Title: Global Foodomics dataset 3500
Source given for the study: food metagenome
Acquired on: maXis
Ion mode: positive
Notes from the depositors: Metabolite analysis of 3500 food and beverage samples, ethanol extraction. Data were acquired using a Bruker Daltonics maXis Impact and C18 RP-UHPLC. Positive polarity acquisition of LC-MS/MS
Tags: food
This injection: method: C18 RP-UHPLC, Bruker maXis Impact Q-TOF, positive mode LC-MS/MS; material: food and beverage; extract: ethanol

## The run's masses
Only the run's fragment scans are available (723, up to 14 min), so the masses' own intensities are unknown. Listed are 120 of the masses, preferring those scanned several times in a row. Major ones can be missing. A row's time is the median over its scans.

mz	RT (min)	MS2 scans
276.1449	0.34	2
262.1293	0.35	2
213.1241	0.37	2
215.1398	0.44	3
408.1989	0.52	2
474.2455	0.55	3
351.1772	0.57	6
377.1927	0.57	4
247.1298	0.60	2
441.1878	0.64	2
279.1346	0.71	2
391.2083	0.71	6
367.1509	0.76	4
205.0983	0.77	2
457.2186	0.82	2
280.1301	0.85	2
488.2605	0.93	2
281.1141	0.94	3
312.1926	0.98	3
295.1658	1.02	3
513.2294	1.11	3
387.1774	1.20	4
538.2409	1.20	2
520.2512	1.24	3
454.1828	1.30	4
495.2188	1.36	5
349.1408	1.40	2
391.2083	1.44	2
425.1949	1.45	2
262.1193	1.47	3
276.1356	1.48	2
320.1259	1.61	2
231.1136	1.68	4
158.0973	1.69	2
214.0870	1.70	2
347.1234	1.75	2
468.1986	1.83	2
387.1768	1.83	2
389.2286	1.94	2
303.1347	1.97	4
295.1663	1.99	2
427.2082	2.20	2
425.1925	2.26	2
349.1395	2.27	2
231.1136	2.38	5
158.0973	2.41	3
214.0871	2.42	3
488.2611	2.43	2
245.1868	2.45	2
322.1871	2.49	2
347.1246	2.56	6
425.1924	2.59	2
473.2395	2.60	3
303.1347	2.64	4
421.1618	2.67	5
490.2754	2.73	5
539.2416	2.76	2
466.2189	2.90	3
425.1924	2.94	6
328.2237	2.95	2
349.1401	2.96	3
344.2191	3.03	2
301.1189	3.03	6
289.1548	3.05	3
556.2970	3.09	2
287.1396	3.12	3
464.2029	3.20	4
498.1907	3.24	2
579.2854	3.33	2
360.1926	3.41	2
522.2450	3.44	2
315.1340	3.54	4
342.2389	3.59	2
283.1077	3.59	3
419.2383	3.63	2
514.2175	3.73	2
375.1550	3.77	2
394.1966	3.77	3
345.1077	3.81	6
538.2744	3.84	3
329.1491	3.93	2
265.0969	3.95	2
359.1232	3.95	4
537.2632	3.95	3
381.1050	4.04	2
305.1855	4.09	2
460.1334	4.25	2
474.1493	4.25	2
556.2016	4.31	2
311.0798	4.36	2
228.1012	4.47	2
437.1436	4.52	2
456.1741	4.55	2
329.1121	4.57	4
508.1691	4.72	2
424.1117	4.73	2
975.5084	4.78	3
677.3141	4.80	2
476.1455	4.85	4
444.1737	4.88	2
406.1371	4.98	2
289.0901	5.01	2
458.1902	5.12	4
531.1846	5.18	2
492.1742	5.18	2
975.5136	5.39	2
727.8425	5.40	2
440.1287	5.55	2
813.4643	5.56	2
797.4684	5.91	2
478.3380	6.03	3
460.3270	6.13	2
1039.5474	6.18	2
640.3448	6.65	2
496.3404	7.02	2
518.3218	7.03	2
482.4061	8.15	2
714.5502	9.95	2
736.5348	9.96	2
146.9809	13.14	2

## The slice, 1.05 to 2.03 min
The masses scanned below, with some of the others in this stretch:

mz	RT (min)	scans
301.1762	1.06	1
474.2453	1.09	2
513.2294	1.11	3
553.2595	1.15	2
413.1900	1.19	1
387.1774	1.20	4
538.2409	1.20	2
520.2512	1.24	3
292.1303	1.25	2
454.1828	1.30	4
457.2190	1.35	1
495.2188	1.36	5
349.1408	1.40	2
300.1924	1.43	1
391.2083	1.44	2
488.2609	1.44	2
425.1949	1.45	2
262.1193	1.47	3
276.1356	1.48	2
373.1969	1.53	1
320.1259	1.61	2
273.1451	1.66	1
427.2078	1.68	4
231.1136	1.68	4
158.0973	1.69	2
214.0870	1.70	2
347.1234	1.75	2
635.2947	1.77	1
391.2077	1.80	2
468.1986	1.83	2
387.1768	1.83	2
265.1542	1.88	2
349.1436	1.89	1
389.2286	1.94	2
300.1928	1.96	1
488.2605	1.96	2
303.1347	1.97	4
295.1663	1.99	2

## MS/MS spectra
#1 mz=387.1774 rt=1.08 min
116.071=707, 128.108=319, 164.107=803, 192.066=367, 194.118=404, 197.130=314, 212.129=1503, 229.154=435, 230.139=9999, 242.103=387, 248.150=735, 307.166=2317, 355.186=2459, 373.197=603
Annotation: Low-mass fragments fit 116.071 C5H10NO2+. Candidate ion formulas, none certain: C17H27N2O8+ 0.27. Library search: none.

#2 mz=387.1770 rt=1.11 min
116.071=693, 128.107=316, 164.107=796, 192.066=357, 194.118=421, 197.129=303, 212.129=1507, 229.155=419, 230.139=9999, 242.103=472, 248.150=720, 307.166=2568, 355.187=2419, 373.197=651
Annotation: Low-mass fragments fit 116.071 C5H10NO2+. Candidate ion formulas, none certain: C17H27N2O8+ 0.24. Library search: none.

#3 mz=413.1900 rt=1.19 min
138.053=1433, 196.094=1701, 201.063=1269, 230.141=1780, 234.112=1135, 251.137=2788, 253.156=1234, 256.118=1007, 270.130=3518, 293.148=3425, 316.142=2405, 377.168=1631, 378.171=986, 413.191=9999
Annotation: C17H30N2NaO8+; most likely C17H30N2O8 as [M+Na]+. No structure assigned. (p = 0.92). Class: Carboxylic acids and derivatives.
Peak assignments: 138.053 C5H9NNaO2+ | 201.063 C5H13O8+ | 230.141 C11H20NO4+ | 234.112 C11H17NNaO3+ | 251.137 C11H20N2NaO3+ | 256.118 C12H18NO5+ | 293.148 C13H22N2NaO4+ | 316.142 C14H22NO7+ loss of C3H8NNaO | 413.191 precursor

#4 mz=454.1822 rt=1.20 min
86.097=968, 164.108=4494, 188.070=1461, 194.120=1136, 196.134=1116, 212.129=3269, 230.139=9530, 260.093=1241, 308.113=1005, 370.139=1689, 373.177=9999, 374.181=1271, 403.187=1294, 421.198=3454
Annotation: Low-mass fragments fit 164.108 C10H14NO+, 86.097 C5H12N+. No formula scored well. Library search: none.

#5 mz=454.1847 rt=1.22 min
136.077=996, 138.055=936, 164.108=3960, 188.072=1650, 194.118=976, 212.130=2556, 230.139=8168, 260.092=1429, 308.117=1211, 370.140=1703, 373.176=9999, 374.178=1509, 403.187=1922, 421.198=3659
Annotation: Low-mass fragments fit 164.108 C10H14NO+, 136.077 C8H10NO+. No formula scored well. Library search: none.

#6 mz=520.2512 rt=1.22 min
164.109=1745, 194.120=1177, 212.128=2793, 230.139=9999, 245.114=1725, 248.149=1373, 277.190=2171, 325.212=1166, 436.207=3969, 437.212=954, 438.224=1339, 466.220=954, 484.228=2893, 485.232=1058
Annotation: C22H38N3O11+; most likely C22H37N3O11 as [M+H]+. No structure assigned. (p = 0.75). Class: Carboxylic acids and derivatives.
Peak assignments: 212.128 C11H18NO3+ | 230.139 C11H20NO4+ | 245.114 C10H17N2O5+ | 248.149 C11H22NO5+ | 325.212 C17H29N2O4+ | 438.224 C21H32N3O7+ | 466.220 C22H32N3O8+ loss of 3 H2O

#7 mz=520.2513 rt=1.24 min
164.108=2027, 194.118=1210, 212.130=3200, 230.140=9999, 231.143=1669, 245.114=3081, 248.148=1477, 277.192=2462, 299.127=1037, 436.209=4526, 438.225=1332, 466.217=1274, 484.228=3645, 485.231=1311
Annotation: C22H38N3O11+; most likely C22H37N3O11 as [M+H]+. No structure assigned. (p = 0.74). Class: Carboxylic acids and derivatives.
Peak assignments: 164.108 C10H14NO+ | 194.118 C11H16NO2+ | 212.130 C11H18NO3+ | 230.140 C11H20NO4+ | 245.114 C10H17N2O5+ | 277.192 C16H25N2O2+ | 299.127 C13H19N2O6+ | 436.209 C21H30N3O7+ | 438.225 C21H32N3O7+ | 466.217 C19H34N2O11+•

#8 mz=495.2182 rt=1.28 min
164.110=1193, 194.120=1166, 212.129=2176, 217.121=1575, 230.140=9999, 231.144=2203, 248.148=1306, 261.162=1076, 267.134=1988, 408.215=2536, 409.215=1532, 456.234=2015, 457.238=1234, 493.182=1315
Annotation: Best ion formula, uncertain: C20H35N2O12+. A better scan would help confirm this.

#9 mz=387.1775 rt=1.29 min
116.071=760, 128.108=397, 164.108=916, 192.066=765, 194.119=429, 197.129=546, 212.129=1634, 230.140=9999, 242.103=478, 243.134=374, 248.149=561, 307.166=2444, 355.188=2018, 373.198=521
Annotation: Low-mass fragments fit 164.108 C10H14NO+, 116.071 C5H10NO2+. Candidate ion formulas, none certain: C17H27N2O8+ 0.25. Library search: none.

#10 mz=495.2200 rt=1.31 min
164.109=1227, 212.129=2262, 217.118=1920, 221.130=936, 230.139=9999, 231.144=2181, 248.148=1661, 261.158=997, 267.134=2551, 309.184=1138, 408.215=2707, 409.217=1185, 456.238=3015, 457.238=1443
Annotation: C20H35N2O12+; most likely C20H34N2O12 as [M+H]+. No structure assigned. A better scan would help confirm this. (p = 0.72).
Peak assignments: 164.109 C10H14NO+ | 212.129 C11H18NO3+ | 221.130 C12H17N2O2+ | 230.139 C11H20NO4+ | 267.134 C13H19N2O4+ | 309.184 C16H25N2O4+

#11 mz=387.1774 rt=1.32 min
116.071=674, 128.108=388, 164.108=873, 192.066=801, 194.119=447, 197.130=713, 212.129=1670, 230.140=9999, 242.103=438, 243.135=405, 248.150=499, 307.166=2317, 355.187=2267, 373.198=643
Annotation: Low-mass fragments fit 116.071 C5H10NO2+. Candidate ion formulas, none certain: C17H27N2O8+ 0.24. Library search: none.

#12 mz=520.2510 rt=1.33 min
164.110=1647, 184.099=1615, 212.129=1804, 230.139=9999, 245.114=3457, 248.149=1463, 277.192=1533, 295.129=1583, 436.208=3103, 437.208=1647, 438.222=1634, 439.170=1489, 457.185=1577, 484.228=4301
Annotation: Best ion formula, uncertain: C22H38N3O11+. A better scan would help confirm this. (p = 0.74).
Peak assignments: 184.099 C9H14NO3+ | 212.129 C11H18NO3+ | 230.139 C11H20NO4+ | 245.114 C10H17N2O5+ | 248.149 C11H22NO5+ | 277.192 C16H25N2O2+ | 295.129 C14H19N2O5+ | 436.208 C21H30N3O7+ | 457.185 C20H29N2O10+ | 484.228 C22H34N3O9+ loss of 2 H2O

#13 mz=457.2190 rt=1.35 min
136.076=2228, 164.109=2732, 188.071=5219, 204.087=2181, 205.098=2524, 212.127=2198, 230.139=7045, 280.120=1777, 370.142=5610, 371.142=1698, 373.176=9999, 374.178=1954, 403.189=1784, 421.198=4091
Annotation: C21H33N2O9+; most likely C21H32N2O9 as [M+H]+. No structure assigned. (p = 0.91). Class: Carboxylic acids and derivatives. A better scan would help confirm this.
Peak assignments: 136.076 C8H10NO+ | 188.071 C11H10NO2+ | 204.087 C8H14NO5+ | 205.098 C11H13N2O2+ | 230.139 C11H20NO4+ | 280.120 C14H18NO5+ | 370.142 C21H22O6+• | 373.176 C20H25N2O5+ | 403.189 C21H27N2O6+ loss of 3 H2O | 421.198 C21H29N2O7+ loss of 2 H2O

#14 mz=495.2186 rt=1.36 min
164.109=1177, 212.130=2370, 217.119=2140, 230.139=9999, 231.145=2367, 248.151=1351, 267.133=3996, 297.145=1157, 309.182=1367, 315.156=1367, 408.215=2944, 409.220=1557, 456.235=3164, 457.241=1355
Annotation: Best ion formula, uncertain: C20H35N2O12+. A better scan would help confirm this. (p = 0.72).
Peak assignments: 164.109 C10H14NO+ | 212.130 C11H18NO3+ | 217.119 C9H17N2O4+ | 230.139 C11H20NO4+ | 248.151 C11H22NO5+ | 297.145 C14H21N2O5+ | 309.182 C16H25N2O4+ | 315.156 C14H23N2O6+ | 409.220 C17H33N2O9+ loss of C3H2O3

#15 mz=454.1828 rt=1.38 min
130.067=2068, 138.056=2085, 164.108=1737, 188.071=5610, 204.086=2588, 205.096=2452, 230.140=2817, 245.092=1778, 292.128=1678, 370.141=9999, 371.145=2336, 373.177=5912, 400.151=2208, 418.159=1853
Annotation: Mass differences fit 3 H2O to 400.151. Low-mass fragments fit 164.108 C10H14NO+. No formula scored well. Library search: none.

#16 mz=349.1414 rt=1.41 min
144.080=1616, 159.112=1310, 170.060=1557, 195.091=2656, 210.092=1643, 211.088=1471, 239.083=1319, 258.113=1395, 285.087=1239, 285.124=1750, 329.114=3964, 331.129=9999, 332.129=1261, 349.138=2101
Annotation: Candidate ion formulas, none certain: C17H21N2O6+ 0.28. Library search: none.

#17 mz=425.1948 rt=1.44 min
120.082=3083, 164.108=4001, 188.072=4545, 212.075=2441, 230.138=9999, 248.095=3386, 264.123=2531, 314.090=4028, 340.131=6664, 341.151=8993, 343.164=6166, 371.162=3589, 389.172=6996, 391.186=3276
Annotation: Low-mass fragments fit 120.082 C8H10N+. No formula scored well. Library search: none.

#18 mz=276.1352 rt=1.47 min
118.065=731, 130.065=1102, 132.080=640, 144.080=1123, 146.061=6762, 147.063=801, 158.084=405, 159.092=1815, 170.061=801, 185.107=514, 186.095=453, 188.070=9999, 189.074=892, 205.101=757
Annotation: Likely Alanyl-tryptophan, CC(N)C(=O)NC(Cc1c[nH]c2ccccc12)C(=O)O or a close isomer (C14H17N3O3, [M+H]+). (p = 0.71). Class: Carboxylic acids and derivatives.
Peak assignments: 118.065 C8H8N+ | 130.065 C9H8N+ | 146.061 C9H8NO+ | 159.092 C10H11N2+ | 170.061 C11H8NO+ | 185.107 C12H13N2+ loss of C2H5NO3 | 188.070 C11H10NO2+ loss of C3H8N2O

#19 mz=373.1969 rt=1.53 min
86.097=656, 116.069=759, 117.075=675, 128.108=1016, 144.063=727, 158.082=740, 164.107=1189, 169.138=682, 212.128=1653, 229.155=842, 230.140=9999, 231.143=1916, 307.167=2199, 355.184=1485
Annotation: Best ion formula, uncertain: C17H29N2O7+. This ion alone may not settle the call. (p = 0.79).
Peak assignments: 86.097 C5H12N+ | 128.108 C7H14NO+ | 158.082 C7H12NO3+ | 212.128 C11H18NO3+ | 229.155 C11H21N2O3+ | 230.140 C11H20NO4+ | 307.167 C16H23N2O4+

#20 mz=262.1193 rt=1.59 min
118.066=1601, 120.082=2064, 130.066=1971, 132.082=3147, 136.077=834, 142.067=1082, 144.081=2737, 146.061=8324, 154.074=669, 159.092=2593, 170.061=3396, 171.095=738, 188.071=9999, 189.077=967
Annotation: Likely Glycyl-tryptophan, NCC(=O)NC(Cc1c[nH]c2ccccc12)C(=O)O or a close isomer (C13H15N3O3, [M+H]+). (p = 0.71). Class: Carboxylic acids and derivatives.
Peak assignments: 118.066 C8H8N+ | 120.082 C8H10N+ | 130.066 C9H8N+ | 132.082 C9H10N+ | 136.077 C8H10NO+ | 142.067 C10H8N+ | 144.081 C10H10N+ | 146.061 C9H8NO+ | 159.092 C10H11N2+ | 170.061 C11H8NO+ loss of C2H8N2O2 | 188.071 C11H10NO2+ loss of C2H6N2O

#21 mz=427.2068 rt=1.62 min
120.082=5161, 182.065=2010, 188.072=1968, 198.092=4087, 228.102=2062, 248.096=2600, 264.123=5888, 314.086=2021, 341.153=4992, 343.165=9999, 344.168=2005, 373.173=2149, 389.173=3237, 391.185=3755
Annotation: C20H31N2O8+; most likely C20H30N2O8 as [M+H]+. No structure assigned. (p = 0.92). Class: Carboxylic acids and derivatives.
Peak assignments: 120.082 C8H10N+ | 188.072 C11H10NO2+ | 198.092 C13H12NO+ | 228.102 C11H16O5+• | 264.123 C14H18NO4+ | 341.153 C19H21N2O4+ | 373.173 C17H27NO8+•
Ranked candidates for C20H30N2O8 [M+H]+: 0.13 CC(C)C(NC(=O)C(Cc1ccccc1)NCC(=O)C(O)C(O)C(O)CO)C(=O)O (in silico) | 0.87 something else

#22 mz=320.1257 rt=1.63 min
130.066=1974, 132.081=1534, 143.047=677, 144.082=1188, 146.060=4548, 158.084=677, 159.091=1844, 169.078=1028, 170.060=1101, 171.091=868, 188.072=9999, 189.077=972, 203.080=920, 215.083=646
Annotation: Tentatively aspartyltryptophan, NC(CC(=O)O)C(=O)NC(Cc1c[nH]c2ccccc12)C(=O)O or a related isomer (C15H17N3O5, [M+H]+). (p = 0.60). Class: Carboxylic acids and derivatives.
Peak assignments: 130.066 C9H8N+ | 132.081 C9H10N+ | 144.082 C10H10N+ | 170.060 C11H8NO+ | 188.072 C11H10NO2+ | 215.083 C12H11N2O2+

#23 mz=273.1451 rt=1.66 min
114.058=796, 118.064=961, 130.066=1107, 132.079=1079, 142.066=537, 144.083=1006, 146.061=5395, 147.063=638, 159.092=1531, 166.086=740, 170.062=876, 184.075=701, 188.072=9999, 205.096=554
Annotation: Best ion formula, uncertain: C12H21N2O5+. This ion alone may not settle the call. (p = 0.70).
Peak assignments: 130.066 C9H8N+ | 142.066 C10H8N+ | 146.061 C9H8NO+ | 159.092 C10H11N2+ | 188.072 C11H10NO2+

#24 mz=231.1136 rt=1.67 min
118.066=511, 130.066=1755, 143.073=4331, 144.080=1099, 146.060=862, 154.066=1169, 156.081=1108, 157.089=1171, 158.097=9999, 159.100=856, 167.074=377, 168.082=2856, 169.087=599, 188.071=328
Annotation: Neutral formula C13H14N2O2 ([M+H]+); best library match Tetrahydroharman-3-carboxylic acid, SMILES CC1NC(C(=O)O)Cc2c1[nH]c1ccccc21. Compound class: Harmala alkaloids.
Peak assignments: 118.066 C8H8N+ | 130.066 C9H8N+ indolylmethyl (quinolinium) | 143.073 C10H9N+• | 146.060 C9H8NO+ loss of C4H7NO | 154.066 C11H8N+ loss of C2H7NO2 | 156.081 C11H10N+ loss of C2H5NO2 | 157.089 C11H11N+• | 158.097 C11H12N+ loss of C2H3NO2 | 168.082 C12H10N+ loss of CH5NO2 | 188.071 C11H10NO2+ loss of C2H5N

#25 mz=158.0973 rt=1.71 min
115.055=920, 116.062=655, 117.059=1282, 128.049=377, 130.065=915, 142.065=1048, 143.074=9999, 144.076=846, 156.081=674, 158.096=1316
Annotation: Composition C11H12N+; not identified further. Possibly formed in the source. (p = 1.00).
Peak assignments: 115.055 C9H7+ loss of C2H5N | 117.059 C8H7N+• | 130.065 C9H8N+ loss of C2H4 | 143.074 C10H9N+• | 158.096 precursor

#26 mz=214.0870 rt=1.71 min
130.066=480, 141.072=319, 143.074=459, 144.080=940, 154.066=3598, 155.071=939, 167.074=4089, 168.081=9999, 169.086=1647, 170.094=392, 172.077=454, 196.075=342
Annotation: Appears at about the same time as scan 24, and together they fit one molecule, C13H14N2O2, as [M+H]+ there and [M+H-NH3]+ here. The ion is then C13H12NO2+.
Peak assignments: 130.066 C9H8N+ loss of C4H4O2 | 154.066 C11H8N+ loss of C2H4O2 | 167.074 C12H9N+• | 168.081 C12H10N+ loss of CH2O2 | 172.077 C11H10NO+ loss of C2H2O

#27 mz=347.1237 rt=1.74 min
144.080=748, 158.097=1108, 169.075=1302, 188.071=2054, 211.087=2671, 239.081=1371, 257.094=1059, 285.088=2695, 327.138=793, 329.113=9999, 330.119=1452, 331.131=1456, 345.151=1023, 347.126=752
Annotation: Best ion formula, uncertain: C17H19N2O6+. (p = 0.55).
Peak assignments: 158.097 C11H12N+ | 169.075 C8H11NO3+• | 188.071 C11H10NO2+ | 211.087 C13H11N2O+ | 239.081 C14H11N2O2+ | 257.094 C14H13N2O3+ loss of C3H6O3 | 285.088 C15H13N2O4+ loss of C2H6O2 | 329.113 C17H17N2O5+ loss of H2O | 347.126 precursor

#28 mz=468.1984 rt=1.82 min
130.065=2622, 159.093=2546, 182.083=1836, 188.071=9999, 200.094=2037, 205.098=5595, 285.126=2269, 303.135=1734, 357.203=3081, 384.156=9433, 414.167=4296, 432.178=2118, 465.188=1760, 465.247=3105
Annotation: C21H30N3O9+; most likely C21H29N3O9 as [M+H]+. No structure assigned. (p = 0.89).
Peak assignments: 130.065 C9H8N+ | 159.093 C10H11N2+ | 188.071 C11H10NO2+ | 200.094 C9H14NO4+ | 205.098 C11H13N2O2+ | 285.126 C16H17N2O3+ | 303.135 C16H19N2O4+ | 384.156 C20H22N3O5+ | 414.167 C21H24N3O6+ loss of 3 H2O | 432.178 C21H26N3O7+ loss of 2 H2O
Ranked candidates for C21H29N3O9 [M+H]+: 0.12 CC(O)C(NCC(=O)C(O)C(O)C(O)CO)C(=O)NC(Cc1c[nH]c2ccccc12)C(=O)O (in silico) | 0.05 CC(O)C(NCC1(O)OC(CO)C(O)C1O)C(=O)NC(Cc1c[nH]c2ccccc12)C(=O)O (in silico) | 0.83 something else

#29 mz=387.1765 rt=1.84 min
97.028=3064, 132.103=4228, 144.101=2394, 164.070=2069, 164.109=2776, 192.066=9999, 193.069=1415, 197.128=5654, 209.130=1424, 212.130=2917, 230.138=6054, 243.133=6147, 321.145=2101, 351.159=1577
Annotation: Low-mass fragments fit 164.109 C10H14NO+, 132.103 C6H14NO2+. No formula scored well. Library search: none.

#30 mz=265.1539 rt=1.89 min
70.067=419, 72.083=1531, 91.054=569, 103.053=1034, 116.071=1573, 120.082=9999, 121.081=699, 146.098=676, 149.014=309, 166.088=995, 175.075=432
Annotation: C14H21N2O3+; most likely C14H20N2O3 as [M+H]+. No structure assigned. (p = 0.92). Class: Carboxylic acids and derivatives. A better scan would help confirm this.
Peak assignments: 116.071 C5H10NO2+ | 120.082 C8H10N+

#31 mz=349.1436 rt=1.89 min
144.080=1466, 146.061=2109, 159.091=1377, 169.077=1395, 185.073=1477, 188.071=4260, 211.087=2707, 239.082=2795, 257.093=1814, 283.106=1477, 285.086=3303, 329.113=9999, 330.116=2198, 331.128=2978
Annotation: No formula scored well. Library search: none.

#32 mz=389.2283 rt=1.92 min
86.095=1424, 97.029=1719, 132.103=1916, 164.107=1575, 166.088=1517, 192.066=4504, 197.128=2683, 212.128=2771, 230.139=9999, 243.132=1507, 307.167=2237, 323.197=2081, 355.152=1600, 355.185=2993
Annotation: Low-mass fragments fit 132.103 C6H14NO2+. No formula scored well. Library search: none.

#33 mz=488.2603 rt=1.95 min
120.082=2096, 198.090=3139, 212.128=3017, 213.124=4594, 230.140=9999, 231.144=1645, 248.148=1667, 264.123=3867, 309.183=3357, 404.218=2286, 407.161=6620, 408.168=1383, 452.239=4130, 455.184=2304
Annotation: C22H38N3O9+; most likely C22H37N3O9 as [M+H]+. No structure assigned. A better scan would help confirm this. (p = 0.72).
Peak assignments: 120.082 C8H10N+ | 198.090 C10H14O4+• | 213.124 C10H17N2O3+ | 230.140 C11H20NO4+ | 264.123 C14H18NO4+ | 309.183 C16H25N2O4+ | 404.218 C21H30N3O5+ | 452.239 C22H34N3O7+ loss of 2 H2O

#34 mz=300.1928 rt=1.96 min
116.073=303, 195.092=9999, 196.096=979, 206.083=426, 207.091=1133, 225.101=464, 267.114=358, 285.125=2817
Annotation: Best ion formula, uncertain: C14H26N3O4+. This spectrum alone may not be enough to confirm it. Much of the strong signal is not assigned to this ion.

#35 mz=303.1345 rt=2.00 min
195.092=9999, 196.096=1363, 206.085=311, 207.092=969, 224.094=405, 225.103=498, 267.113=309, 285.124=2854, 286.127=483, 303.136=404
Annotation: [M+H]+ of C16H18N2O4; best candidate, uncertain: Aspergillspin B, OCC(O)C(O)CC(O)c1nccc2c1[nH]c1ccccc12. (p = 0.63). Class: Harmala alkaloids.
Peak assignments: 195.092 C13H11N2+ | 207.092 C14H11N2+ | 224.094 C11H14NO4+ loss of C5H5N | 225.103 C14H13N2O+ loss of C2H6O3 | 285.124 C16H17N2O3+ loss of H2O | 303.136 precursor
Ranked candidates for C16H18N2O4 [M+H]+: 0.63 Aspergillspin B, OCC(O)C(O)CC(O)c1nccc2c1[nH]c1ccccc12 | 0.37 something else

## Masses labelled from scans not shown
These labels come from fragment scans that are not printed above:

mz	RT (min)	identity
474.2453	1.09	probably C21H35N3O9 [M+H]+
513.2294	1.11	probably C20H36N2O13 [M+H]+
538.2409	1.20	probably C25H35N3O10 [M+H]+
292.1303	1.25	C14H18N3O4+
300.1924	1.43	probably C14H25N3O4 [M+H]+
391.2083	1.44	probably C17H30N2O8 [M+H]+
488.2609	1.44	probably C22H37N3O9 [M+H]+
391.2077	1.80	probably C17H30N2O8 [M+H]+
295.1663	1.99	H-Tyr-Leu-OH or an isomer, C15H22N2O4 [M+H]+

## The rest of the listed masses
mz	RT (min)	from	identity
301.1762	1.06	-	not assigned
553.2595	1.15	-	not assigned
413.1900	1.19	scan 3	probably C17H30N2O8 [M+Na]+
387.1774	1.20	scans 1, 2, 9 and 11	not assigned
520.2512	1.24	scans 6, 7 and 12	probably C22H37N3O11 [M+H]+
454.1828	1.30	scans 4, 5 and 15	not assigned
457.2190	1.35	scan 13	probably C21H32N2O9 [M+H]+
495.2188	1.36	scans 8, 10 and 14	probably C20H34N2O12 [M+H]+
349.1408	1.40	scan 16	not assigned
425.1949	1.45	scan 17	not assigned
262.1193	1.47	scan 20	likely Glycyl-tryptophan or an isomer, C13H15N3O3 [M+H]+
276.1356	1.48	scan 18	likely Alanyl-tryptophan or an isomer, C14H17N3O3 [M+H]+
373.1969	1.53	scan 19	tentatively C17H29N2O7+
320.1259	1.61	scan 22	tentatively aspartyltryptophan or an isomer, C15H17N3O5 [M+H]+
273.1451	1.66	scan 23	tentatively C12H21N2O5+
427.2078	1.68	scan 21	probably C20H30N2O8 [M+H]+
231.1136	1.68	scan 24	putatively Tetrahydroharman-3-carboxylic acid, C13H14N2O2 [M+H]+
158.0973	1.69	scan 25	C11H12N+
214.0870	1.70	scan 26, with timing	probably [M+H-NH3]+ of the molecule that gives 231.1136 (putatively Tetrahydroharman-3-carboxylic acid)
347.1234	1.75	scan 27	tentatively C17H19N2O6+
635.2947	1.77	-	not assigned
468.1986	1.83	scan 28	probably C21H29N3O9 [M+H]+
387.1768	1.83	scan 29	not assigned
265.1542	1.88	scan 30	probably C14H20N2O3 [M+H]+
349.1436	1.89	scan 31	not assigned
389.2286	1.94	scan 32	not assigned
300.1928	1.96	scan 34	tentatively C14H26N3O4+ (the spectrum may be mixed)
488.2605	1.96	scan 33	probably C22H37N3O9 [M+H]+
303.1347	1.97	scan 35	tentatively Aspergillspin B, C16H18N2O4 [M+H]+

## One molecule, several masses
- At 1.68 min, 2 masses probably come from one molecule, putatively Tetrahydroharman-3-carboxylic acid (C13H14N2O2): 231.1136 [M+H]+ and 214.0870 [M+H-NH3]+.